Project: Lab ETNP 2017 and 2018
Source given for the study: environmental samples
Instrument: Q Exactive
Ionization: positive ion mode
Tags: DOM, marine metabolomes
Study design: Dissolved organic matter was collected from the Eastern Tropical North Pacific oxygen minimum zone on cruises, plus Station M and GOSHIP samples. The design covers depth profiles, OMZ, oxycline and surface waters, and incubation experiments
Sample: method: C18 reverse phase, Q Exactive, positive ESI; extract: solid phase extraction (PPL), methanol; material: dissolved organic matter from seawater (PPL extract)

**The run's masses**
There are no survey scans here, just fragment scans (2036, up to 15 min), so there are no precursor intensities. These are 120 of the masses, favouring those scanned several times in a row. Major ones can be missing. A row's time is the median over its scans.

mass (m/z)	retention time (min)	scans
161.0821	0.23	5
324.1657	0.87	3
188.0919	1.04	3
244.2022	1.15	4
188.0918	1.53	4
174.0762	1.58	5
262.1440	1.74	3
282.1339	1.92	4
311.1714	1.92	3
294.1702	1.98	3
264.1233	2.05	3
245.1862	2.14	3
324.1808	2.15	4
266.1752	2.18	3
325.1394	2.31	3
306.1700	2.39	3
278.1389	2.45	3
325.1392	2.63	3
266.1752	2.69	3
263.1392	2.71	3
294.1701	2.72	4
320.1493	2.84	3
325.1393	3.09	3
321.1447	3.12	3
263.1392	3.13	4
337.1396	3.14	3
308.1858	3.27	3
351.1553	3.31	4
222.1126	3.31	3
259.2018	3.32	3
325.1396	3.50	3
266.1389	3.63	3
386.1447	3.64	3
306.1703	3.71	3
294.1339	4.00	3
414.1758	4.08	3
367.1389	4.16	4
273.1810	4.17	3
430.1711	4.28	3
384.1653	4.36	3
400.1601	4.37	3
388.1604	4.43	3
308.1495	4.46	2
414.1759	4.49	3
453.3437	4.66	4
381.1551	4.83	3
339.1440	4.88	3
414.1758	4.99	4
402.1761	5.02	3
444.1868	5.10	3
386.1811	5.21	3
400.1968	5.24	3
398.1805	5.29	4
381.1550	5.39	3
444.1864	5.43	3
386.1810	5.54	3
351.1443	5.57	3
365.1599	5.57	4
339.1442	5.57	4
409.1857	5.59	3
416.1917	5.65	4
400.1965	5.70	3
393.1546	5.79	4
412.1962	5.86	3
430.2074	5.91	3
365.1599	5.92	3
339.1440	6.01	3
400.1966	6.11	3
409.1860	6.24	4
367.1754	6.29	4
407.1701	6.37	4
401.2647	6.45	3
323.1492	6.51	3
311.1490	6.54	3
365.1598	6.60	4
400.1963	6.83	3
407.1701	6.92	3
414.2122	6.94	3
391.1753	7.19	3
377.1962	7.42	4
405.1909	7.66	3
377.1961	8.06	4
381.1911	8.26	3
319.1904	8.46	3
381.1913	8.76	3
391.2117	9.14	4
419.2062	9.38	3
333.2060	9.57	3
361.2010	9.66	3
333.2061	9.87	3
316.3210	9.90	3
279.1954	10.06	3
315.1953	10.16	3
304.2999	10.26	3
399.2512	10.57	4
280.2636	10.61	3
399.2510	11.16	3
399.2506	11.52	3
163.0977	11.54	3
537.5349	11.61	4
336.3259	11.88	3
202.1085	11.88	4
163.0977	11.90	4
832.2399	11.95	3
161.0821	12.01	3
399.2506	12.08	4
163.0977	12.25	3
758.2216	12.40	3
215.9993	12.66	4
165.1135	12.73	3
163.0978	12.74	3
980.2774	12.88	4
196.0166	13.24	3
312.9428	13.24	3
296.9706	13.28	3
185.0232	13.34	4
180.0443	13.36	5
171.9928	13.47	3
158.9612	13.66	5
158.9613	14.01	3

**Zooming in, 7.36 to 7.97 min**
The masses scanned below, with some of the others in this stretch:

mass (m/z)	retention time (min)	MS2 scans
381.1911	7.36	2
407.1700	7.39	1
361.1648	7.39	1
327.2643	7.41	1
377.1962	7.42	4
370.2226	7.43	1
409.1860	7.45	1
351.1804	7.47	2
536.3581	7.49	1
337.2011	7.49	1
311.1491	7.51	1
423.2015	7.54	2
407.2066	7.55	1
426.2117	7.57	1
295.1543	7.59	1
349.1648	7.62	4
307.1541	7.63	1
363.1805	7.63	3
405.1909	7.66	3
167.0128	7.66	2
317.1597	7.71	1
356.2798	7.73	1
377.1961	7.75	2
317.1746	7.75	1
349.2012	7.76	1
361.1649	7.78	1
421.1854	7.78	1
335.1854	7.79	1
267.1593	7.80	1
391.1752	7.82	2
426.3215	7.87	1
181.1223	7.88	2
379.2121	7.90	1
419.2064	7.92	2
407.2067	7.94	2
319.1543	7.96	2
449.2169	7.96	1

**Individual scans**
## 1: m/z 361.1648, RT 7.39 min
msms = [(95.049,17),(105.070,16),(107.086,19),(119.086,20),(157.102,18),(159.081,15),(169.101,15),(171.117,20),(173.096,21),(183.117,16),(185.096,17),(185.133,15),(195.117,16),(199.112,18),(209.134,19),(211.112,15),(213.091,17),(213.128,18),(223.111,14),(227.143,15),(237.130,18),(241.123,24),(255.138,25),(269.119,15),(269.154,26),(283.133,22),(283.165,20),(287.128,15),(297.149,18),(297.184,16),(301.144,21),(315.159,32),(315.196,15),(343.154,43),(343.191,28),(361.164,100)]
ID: Likely formula C20H24O6 ([M+H]+, ion C20H25O6+). Estimated probability 0.73.
Peak assignments: 95.049 C6H7O+ | 105.070 C8H9+ | 107.086 C8H11+ | 119.086 C9H11+ | 157.102 C12H13+ | 159.081 C11H11O+ | 169.101 C13H13+ | 171.117 C13H15+ | 173.096 C12H13O+ | 183.117 C14H15+ | 185.096 C13H13O+ | 185.133 C14H17+ | 195.117 C15H15+ | 199.112 C14H15O+ | 211.112 C15H15O+ | 213.091 C14H13O2+ | 213.128 C15H17O+ | 223.111 C16H15O+ | 227.143 C16H19O+ | 241.123 C16H17O2+ | 255.138 C17H19O2+ | 269.154 C18H21O2+ | 283.133 C18H19O3+ | 287.128 C17H19O4+ | 297.149 C19H21O3+ | 301.144 C18H21O4+ | 315.159 C19H23O4+ | 343.154 C20H23O5+ | 361.164 precursor

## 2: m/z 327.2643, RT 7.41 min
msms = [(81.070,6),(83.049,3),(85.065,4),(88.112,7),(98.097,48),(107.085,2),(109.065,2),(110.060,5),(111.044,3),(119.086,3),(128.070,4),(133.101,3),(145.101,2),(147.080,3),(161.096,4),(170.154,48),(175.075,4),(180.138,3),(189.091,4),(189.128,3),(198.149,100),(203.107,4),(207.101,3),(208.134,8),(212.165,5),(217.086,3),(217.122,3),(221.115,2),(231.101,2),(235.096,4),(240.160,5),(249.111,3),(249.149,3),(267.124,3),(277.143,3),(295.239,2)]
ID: Likely formula C18H34N2O3 ([M+H]+, ion C18H35N2O3+). Estimated probability 0.86.
Peak assignments: 81.070 C6H9+ | 88.112 C5H14N+ | 98.097 C6H12N+ | 110.060 C6H8NO+ | 128.070 C6H10NO2+ | 170.154 C10H20NO+ | 198.149 C11H20NO2+ | 212.165 C12H22NO2+ | 240.160 C13H22NO3+

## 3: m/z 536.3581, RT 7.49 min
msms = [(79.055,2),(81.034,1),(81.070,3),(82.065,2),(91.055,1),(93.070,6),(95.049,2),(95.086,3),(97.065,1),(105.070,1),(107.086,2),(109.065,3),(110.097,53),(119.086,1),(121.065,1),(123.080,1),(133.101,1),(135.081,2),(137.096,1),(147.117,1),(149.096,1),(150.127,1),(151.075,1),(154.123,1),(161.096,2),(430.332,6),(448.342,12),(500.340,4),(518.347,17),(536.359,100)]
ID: Ion formula C30H50NO7+; adduct and structure open. Estimated probability 0.99.
Peak assignments: 81.070 C6H9+ | 93.070 C7H9+ | 95.049 C6H7O+ | 95.086 C7H11+ | 109.065 C7H9O+ | 110.097 C7H12N+ | 430.332 C27H44NO3+ | 448.342 C27H46NO4+ | 518.347 C30H48NO6+ | 536.359 precursor

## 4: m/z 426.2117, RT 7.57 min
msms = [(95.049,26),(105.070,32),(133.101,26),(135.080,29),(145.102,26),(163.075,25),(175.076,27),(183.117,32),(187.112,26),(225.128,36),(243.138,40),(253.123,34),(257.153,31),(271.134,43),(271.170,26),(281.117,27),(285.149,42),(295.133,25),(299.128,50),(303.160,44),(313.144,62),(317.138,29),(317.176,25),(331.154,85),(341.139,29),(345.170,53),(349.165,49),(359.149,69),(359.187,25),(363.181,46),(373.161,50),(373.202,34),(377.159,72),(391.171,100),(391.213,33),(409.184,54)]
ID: Likely formula C21H28O8 ([M+NH4]+, ion C21H32NO8+). Estimated probability 0.92.
Peak assignments: 95.049 C6H7O+ | 105.070 C8H9+ | 133.101 C10H13+ | 135.080 C9H11O+ | 145.102 C11H13+ | 163.075 C10H11O2+ | 175.076 C11H11O2+ | 183.117 C14H15+ | 187.112 C13H15O+ | 225.128 C16H17O+ | 243.138 C16H19O2+ | 257.153 C17H21O2+ | 271.170 C18H23O2+ | 281.117 C18H17O3+ | 285.149 C18H21O3+ | 295.133 C19H19O3+ | 299.128 C18H19O4+ | 303.160 C18H23O4+ | 313.144 C19H21O4+ | 317.138 C18H21O5+ | 317.176 C19H25O4+ | 331.154 C19H23O5+ | 341.139 C20H21O5+ | 345.170 C20H25O5+ | 349.165 C19H25O6+ | 359.149 C20H23O6+ | 363.181 C20H27O6+ | 377.159 C20H25O7+

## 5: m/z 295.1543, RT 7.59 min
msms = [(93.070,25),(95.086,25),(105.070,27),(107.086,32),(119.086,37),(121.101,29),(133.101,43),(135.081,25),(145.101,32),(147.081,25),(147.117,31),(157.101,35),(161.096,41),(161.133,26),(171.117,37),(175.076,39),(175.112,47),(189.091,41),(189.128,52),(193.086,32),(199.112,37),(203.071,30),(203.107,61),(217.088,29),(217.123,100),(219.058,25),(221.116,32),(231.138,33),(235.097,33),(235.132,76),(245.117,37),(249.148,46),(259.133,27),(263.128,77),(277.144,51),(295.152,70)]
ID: Likely formula C16H22O5 ([M+H]+, ion C16H23O5+). Estimated probability 0.88.
Peak assignments: 93.070 C7H9+ | 95.086 C7H11+ | 105.070 C8H9+ | 107.086 C8H11+ | 119.086 C9H11+ | 121.101 C9H13+ | 133.101 C10H13+ | 135.081 C9H11O+ | 145.101 C11H13+ | 147.081 C10H11O+ | 147.117 C11H15+ | 157.101 C12H13+ | 161.096 C11H13O+ | 161.133 C12H17+ | 171.117 C13H15+ | 175.076 C11H11O2+ | 175.112 C12H15O+ | 189.091 C12H13O2+ | 189.128 C13H17O+ | 193.086 C11H13O3+ | 199.112 C14H15O+ | 203.107 C13H15O2+ | 217.123 C14H17O2+ | 231.138 C15H19O2+ | 235.097 C13H15O4+ | 235.132 C14H19O3+ | 245.117 C15H17O3+ | 249.148 C15H21O3+ | 259.133 C16H19O3+ | 263.128 C15H19O4+ | 277.144 C16H21O4+ | 295.152 precursor

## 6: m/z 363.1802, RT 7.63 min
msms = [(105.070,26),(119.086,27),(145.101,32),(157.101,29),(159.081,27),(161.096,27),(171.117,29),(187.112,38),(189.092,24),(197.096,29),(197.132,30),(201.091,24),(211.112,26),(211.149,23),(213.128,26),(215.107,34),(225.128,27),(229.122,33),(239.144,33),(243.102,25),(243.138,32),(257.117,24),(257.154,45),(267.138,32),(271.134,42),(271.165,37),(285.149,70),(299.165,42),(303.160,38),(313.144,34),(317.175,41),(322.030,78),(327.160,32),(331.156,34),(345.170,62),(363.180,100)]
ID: Likely formula C20H26O6 ([M+H]+, ion C20H27O6+). Estimated probability 0.88.
Peak assignments: 105.070 C8H9+ | 119.086 C9H11+ | 145.101 C11H13+ | 157.101 C12H13+ | 159.081 C11H11O+ | 161.096 C11H13O+ | 171.117 C13H15+ | 187.112 C13H15O+ | 189.092 C12H13O2+ | 197.096 C14H13O+ | 197.132 C15H17+ | 201.091 C13H13O2+ | 211.112 C15H15O+ | 211.149 C16H19+ | 213.128 C15H17O+ | 215.107 C14H15O2+ | 225.128 C16H17O+ | 229.122 C15H17O2+ | 239.144 C17H19O+ | 243.102 C15H15O3+ | 243.138 C16H19O2+ | 257.117 C16H17O3+ | 257.154 C17H21O2+ | 267.138 C18H19O2+ | 271.134 C17H19O3+ | 285.149 C18H21O3+ | 299.165 C19H23O3+ | 313.144 C19H21O4+ | 317.175 C19H25O4+ | 327.160 C20H23O4+ | 345.170 C20H25O5+ | 363.180 precursor

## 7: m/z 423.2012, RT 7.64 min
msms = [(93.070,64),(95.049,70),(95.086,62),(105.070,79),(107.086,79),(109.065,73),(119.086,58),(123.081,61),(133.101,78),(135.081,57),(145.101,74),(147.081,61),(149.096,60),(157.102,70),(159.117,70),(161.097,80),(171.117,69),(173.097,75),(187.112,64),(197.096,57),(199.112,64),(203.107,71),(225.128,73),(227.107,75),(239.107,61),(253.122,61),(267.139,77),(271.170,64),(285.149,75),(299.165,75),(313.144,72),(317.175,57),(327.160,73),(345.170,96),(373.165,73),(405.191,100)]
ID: Likely formula C22H30O8 ([M+H]+, ion C22H31O8+). Estimated probability 0.88. Class: Prenol lipids.
Peak assignments: 93.070 C7H9+ | 95.049 C6H7O+ | 95.086 C7H11+ | 105.070 C8H9+ | 107.086 C8H11+ | 109.065 C7H9O+ | 119.086 C9H11+ | 123.081 C8H11O+ | 133.101 C10H13+ | 135.081 C9H11O+ | 145.101 C11H13+ | 147.081 C10H11O+ | 149.096 C10H13O+ | 157.102 C12H13+ | 159.117 C12H15+ | 161.097 C11H13O+ | 171.117 C13H15+ | 173.097 C12H13O+ | 187.112 C13H15O+ | 197.096 C14H13O+ | 199.112 C14H15O+ | 203.107 C13H15O2+ | 225.128 C16H17O+ | 227.107 C15H15O2+ | 271.170 C18H23O2+ | 285.149 C18H21O3+ | 299.165 C19H23O3+ | 313.144 C19H21O4+ | 317.175 C19H25O4+ | 327.160 C20H23O4+ | 345.170 C20H25O5+ | 373.165 C21H25O6+ | 405.191 C22H29O7+

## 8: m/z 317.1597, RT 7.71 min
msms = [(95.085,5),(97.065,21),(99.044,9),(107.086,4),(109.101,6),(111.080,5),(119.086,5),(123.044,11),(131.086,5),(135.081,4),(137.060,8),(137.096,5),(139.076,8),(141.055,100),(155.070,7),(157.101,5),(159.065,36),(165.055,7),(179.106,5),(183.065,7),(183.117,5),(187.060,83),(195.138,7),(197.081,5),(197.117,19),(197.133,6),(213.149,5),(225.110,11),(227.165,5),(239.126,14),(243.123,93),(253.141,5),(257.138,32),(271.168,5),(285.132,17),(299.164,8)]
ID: Likely formula C15H24O7 ([M+H]+, ion C15H25O7+). Estimated probability 0.90.
Peak assignments: 95.085 C7H11+ | 97.065 C6H9O+ | 99.044 C5H7O2+ | 107.086 C8H11+ | 109.101 C8H13+ | 111.080 C7H11O+ | 119.086 C9H11+ | 123.044 C7H7O2+ | 131.086 C10H11+ | 135.081 C9H11O+ | 137.060 C8H9O2+ | 137.096 C9H13O+ | 139.076 C8H11O2+ | 141.055 C7H9O3+ | 155.070 C8H11O3+ | 157.101 C12H13+ | 159.065 C7H11O4+ | 165.055 C9H9O3+ | 179.106 C11H15O2+ | 183.065 C9H11O4+ | 183.117 C14H15+ | 187.060 C8H11O5+ | 195.138 C12H19O2+ | 197.081 C10H13O4+ | 197.117 C11H17O3+ | 213.149 C12H21O3+ | 227.165 C13H23O3+ | 243.123 C12H19O5+

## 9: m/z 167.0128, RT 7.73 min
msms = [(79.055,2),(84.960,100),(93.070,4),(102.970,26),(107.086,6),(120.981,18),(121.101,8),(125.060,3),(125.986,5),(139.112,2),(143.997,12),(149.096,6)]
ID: Likely inorganic or metal-containing ion. Estimated probability 0.80.

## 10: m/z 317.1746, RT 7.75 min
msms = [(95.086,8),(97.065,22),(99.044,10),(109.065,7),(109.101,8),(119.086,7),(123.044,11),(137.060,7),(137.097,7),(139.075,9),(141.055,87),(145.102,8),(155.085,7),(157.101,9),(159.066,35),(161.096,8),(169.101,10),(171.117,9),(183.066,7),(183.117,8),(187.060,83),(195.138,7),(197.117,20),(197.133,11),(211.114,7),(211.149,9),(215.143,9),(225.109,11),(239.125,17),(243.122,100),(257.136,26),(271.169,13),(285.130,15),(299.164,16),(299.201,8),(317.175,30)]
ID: Ion formula C19H25O4+; adduct and structure open.

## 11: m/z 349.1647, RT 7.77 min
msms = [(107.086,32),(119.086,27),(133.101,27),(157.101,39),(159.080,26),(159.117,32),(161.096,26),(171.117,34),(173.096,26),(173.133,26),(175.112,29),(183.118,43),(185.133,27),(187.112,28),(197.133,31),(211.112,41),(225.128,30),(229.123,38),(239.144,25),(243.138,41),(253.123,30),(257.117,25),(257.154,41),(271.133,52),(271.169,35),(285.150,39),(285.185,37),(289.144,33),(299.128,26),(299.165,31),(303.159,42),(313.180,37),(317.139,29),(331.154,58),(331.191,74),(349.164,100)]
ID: Ion formula C19H25O6+; adduct and structure open. Estimated probability 1.00.
Peak assignments: 107.086 C8H11+ | 119.086 C9H11+ | 133.101 C10H13+ | 157.101 C12H13+ | 159.080 C11H11O+ | 159.117 C12H15+ | 161.096 C11H13O+ | 171.117 C13H15+ | 173.096 C12H13O+ | 173.133 C13H17+ | 175.112 C12H15O+ | 183.118 C14H15+ | 185.133 C14H17+ | 187.112 C13H15O+ | 197.133 C15H17+ | 211.112 C15H15O+ | 225.128 C16H17O+ | 229.123 C15H17O2+ | 239.144 C17H19O+ | 243.138 C16H19O2+ | 253.123 C17H17O2+ | 257.117 C16H17O3+ | 257.154 C17H21O2+ | 271.133 C17H19O3+ | 271.169 C18H23O2+ | 289.144 C17H21O4+ | 299.128 C18H19O4+ | 303.159 C18H23O4+ | 317.139 C18H21O5+ | 331.154 C19H23O5+ | 349.164 precursor
Possible structures for C19H24O6 [M+H]+ (probability): 2,3-dihydro,2-hydroxypodolide, CC(C)C1OC(=O)C=C2C3(C)CC(O)CC4(C)C(=O)OC(C43)C3OC213, p=0.04 | Wortmannine A, COCC1OC(=O)CC2C(=O)C3=C(C(O)CC4(C)C(=O)CCC34)C12C, p=0.04 | COC(=O)C1C2C3(CCC(O)C2(C)C(=O)O3)C2CCC3CC12CC3=O, p=0.03 | something else, p=0.89

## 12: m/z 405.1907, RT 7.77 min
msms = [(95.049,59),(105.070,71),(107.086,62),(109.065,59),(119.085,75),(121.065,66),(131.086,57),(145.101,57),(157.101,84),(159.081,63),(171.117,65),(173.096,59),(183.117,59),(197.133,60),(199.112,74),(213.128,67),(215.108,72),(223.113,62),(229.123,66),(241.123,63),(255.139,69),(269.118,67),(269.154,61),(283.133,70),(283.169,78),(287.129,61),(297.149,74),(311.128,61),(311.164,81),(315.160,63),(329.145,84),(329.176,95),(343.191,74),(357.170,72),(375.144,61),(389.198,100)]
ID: Likely formula C22H28O7 ([M+H]+, ion C22H29O7+). Estimated probability 0.81.
Peak assignments: 95.049 C6H7O+ | 105.070 C8H9+ | 107.086 C8H11+ | 109.065 C7H9O+ | 119.085 C9H11+ | 121.065 C8H9O+ | 131.086 C10H11+ | 145.101 C11H13+ | 157.101 C12H13+ | 159.081 C11H11O+ | 171.117 C13H15+ | 173.096 C12H13O+ | 183.117 C14H15+ | 197.133 C15H17+ | 199.112 C14H15O+ | 213.128 C15H17O+ | 223.113 C16H15O+ | 229.123 C15H17O2+ | 241.123 C16H17O2+ | 255.139 C17H19O2+ | 269.118 C17H17O3+ | 269.154 C18H21O2+ | 283.133 C18H19O3+ | 283.169 C19H23O2+ | 287.129 C17H19O4+ | 297.149 C19H21O3+ | 311.128 C19H19O4+ | 311.164 C20H23O3+ | 315.160 C19H23O4+ | 343.191 C21H27O4+ | 357.170 C21H25O5+ | 375.144 C20H23O7+

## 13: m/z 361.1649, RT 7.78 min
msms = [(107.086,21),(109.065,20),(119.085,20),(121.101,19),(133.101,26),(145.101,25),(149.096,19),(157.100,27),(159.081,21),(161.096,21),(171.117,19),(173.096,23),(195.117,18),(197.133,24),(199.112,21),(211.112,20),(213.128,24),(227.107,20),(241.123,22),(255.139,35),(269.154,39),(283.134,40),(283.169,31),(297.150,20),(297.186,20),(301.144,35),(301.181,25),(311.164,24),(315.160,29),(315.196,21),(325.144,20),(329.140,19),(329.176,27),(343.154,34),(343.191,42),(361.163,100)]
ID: Likely formula C20H24O6 ([M+H]+, ion C20H25O6+). Estimated probability 0.74.
Peak assignments: 107.086 C8H11+ | 109.065 C7H9O+ | 119.085 C9H11+ | 121.101 C9H13+ | 133.101 C10H13+ | 145.101 C11H13+ | 149.096 C10H13O+ | 157.100 C12H13+ | 159.081 C11H11O+ | 161.096 C11H13O+ | 171.117 C13H15+ | 173.096 C12H13O+ | 195.117 C15H15+ | 197.133 C15H17+ | 199.112 C14H15O+ | 211.112 C15H15O+ | 213.128 C15H17O+ | 227.107 C15H15O2+ | 241.123 C16H17O2+ | 255.139 C17H19O2+ | 269.154 C18H21O2+ | 283.134 C18H19O3+ | 283.169 C19H23O2+ | 297.150 C19H21O3+ | 301.144 C18H21O4+ | 315.160 C19H23O4+ | 325.144 C20H21O4+ | 343.154 C20H23O5+ | 361.163 precursor

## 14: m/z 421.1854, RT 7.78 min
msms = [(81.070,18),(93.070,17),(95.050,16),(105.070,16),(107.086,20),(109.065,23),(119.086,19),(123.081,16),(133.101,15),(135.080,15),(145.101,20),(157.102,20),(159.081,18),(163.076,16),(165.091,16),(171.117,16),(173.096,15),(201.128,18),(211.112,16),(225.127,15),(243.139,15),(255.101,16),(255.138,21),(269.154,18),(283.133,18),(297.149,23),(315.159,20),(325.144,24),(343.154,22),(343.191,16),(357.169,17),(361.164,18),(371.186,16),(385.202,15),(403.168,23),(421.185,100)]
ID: Tentative composition C22H29O8+. Estimated probability 0.78.
Peak assignments: 81.070 C6H9+ | 93.070 C7H9+ | 95.050 C6H7O+ | 105.070 C8H9+ | 107.086 C8H11+ | 109.065 C7H9O+ | 119.086 C9H11+ | 123.081 C8H11O+ | 133.101 C10H13+ | 135.080 C9H11O+ | 145.101 C11H13+ | 157.102 C12H13+ | 159.081 C11H11O+ | 163.076 C10H11O2+ | 165.091 C10H13O2+ | 171.117 C13H15+ | 173.096 C12H13O+ | 201.128 C14H17O+ | 211.112 C15H15O+ | 225.127 C16H17O+ | 243.139 C16H19O2+ | 255.101 C16H15O3+ | 255.138 C17H19O2+ | 269.154 C18H21O2+ | 283.133 C18H19O3+ | 297.149 C19H21O3+ | 315.159 C19H23O4+ | 325.144 C20H21O4+ | 343.154 C20H23O5+ | 343.191 C21H27O4+ | 357.169 C21H25O5+ | 361.164 C20H25O6+ | 421.185 precursor

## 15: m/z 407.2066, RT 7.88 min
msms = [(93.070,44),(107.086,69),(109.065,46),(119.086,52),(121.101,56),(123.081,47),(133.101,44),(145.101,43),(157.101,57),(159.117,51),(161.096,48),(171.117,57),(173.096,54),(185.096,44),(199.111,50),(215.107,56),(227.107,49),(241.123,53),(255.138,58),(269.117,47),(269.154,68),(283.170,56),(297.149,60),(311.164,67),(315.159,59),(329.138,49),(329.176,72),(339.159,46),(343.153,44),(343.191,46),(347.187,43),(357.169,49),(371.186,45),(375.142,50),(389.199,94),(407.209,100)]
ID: Tentative composition C22H31O7+. Estimated probability 0.87.
Peak assignments: 93.070 C7H9+ | 107.086 C8H11+ | 109.065 C7H9O+ | 119.086 C9H11+ | 121.101 C9H13+ | 123.081 C8H11O+ | 133.101 C10H13+ | 145.101 C11H13+ | 157.101 C12H13+ | 159.117 C12H15+ | 161.096 C11H13O+ | 171.117 C13H15+ | 173.096 C12H13O+ | 185.096 C13H13O+ | 199.111 C14H15O+ | 215.107 C14H15O2+ | 227.107 C15H15O2+ | 241.123 C16H17O2+ | 255.138 C17H19O2+ | 269.154 C18H21O2+ | 283.170 C19H23O2+ | 297.149 C19H21O3+ | 311.164 C20H23O3+ | 315.159 C19H23O4+ | 329.138 C19H21O5+ | 329.176 C20H25O4+ | 339.159 C21H23O4+ | 343.153 C20H23O5+ | 343.191 C21H27O4+ | 357.169 C21H25O5+ | 371.186 C22H27O5+ | 407.209 precursor

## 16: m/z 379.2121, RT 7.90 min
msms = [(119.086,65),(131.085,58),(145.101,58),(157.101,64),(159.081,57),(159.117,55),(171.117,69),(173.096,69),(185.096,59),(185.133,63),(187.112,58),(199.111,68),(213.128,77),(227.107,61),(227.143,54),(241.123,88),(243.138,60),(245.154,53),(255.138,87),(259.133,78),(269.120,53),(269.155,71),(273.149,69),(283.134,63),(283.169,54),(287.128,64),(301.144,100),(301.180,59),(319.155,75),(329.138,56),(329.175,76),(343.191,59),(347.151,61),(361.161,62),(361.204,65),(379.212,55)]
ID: Likely formula C21H30O6 ([M+H]+, ion C21H31O6+). Estimated probability 0.83.
Peak assignments: 119.086 C9H11+ | 131.085 C10H11+ | 145.101 C11H13+ | 157.101 C12H13+ | 159.081 C11H11O+ | 159.117 C12H15+ | 171.117 C13H15+ | 173.096 C12H13O+ | 185.096 C13H13O+ | 185.133 C14H17+ | 187.112 C13H15O+ | 199.111 C14H15O+ | 213.128 C15H17O+ | 227.143 C16H19O+ | 243.138 C16H19O2+ | 245.154 C16H21O2+ | 259.133 C16H19O3+ | 269.155 C18H21O2+ | 273.149 C17H21O3+ | 283.134 C18H19O3+ | 283.169 C19H23O2+ | 301.144 C18H21O4+ | 301.180 C19H25O3+ | 319.155 C18H23O5+ | 329.175 C20H25O4+ | 343.191 C21H27O4+ | 379.212 precursor

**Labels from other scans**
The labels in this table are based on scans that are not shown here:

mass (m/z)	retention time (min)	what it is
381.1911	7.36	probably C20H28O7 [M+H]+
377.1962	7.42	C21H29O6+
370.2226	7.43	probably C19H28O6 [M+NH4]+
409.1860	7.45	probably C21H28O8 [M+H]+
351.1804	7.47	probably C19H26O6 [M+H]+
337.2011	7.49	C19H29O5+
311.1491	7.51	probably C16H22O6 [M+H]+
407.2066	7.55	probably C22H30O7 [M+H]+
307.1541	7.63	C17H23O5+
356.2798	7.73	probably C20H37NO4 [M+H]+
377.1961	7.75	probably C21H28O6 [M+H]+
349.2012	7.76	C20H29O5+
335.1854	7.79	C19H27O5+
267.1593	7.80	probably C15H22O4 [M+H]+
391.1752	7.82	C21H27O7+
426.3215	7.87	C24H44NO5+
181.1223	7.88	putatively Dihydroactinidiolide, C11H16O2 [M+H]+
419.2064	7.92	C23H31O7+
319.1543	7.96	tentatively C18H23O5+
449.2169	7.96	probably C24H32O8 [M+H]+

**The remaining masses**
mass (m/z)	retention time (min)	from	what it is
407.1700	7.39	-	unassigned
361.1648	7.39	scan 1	probably C20H24O6 [M+H]+
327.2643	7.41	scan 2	probably C18H34N2O3 [M+H]+
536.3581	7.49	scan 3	C30H50NO7+
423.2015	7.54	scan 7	probably C22H30O8 [M+H]+
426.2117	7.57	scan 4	probably C21H28O8 [M+NH4]+
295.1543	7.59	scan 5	probably C16H22O5 [M+H]+
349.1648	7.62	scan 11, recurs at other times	C19H25O6+ (perhaps background, or a peak's tail)
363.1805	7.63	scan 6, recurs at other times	probably C20H26O6 [M+H]+ (perhaps background, or a peak's tail)
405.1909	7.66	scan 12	probably C22H28O7 [M+H]+
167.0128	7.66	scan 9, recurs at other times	probably an inorganic or metal-containing ion (perhaps background, or a peak's tail)
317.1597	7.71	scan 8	probably C15H24O7 [M+H]+
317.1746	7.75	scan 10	probably C19H25O4+
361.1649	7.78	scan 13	probably C20H24O6 [M+H]+
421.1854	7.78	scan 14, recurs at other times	tentatively C22H29O8+ (perhaps background, or a peak's tail)
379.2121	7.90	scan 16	probably C21H30O6 [M+H]+
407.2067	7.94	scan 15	tentatively C22H31O7+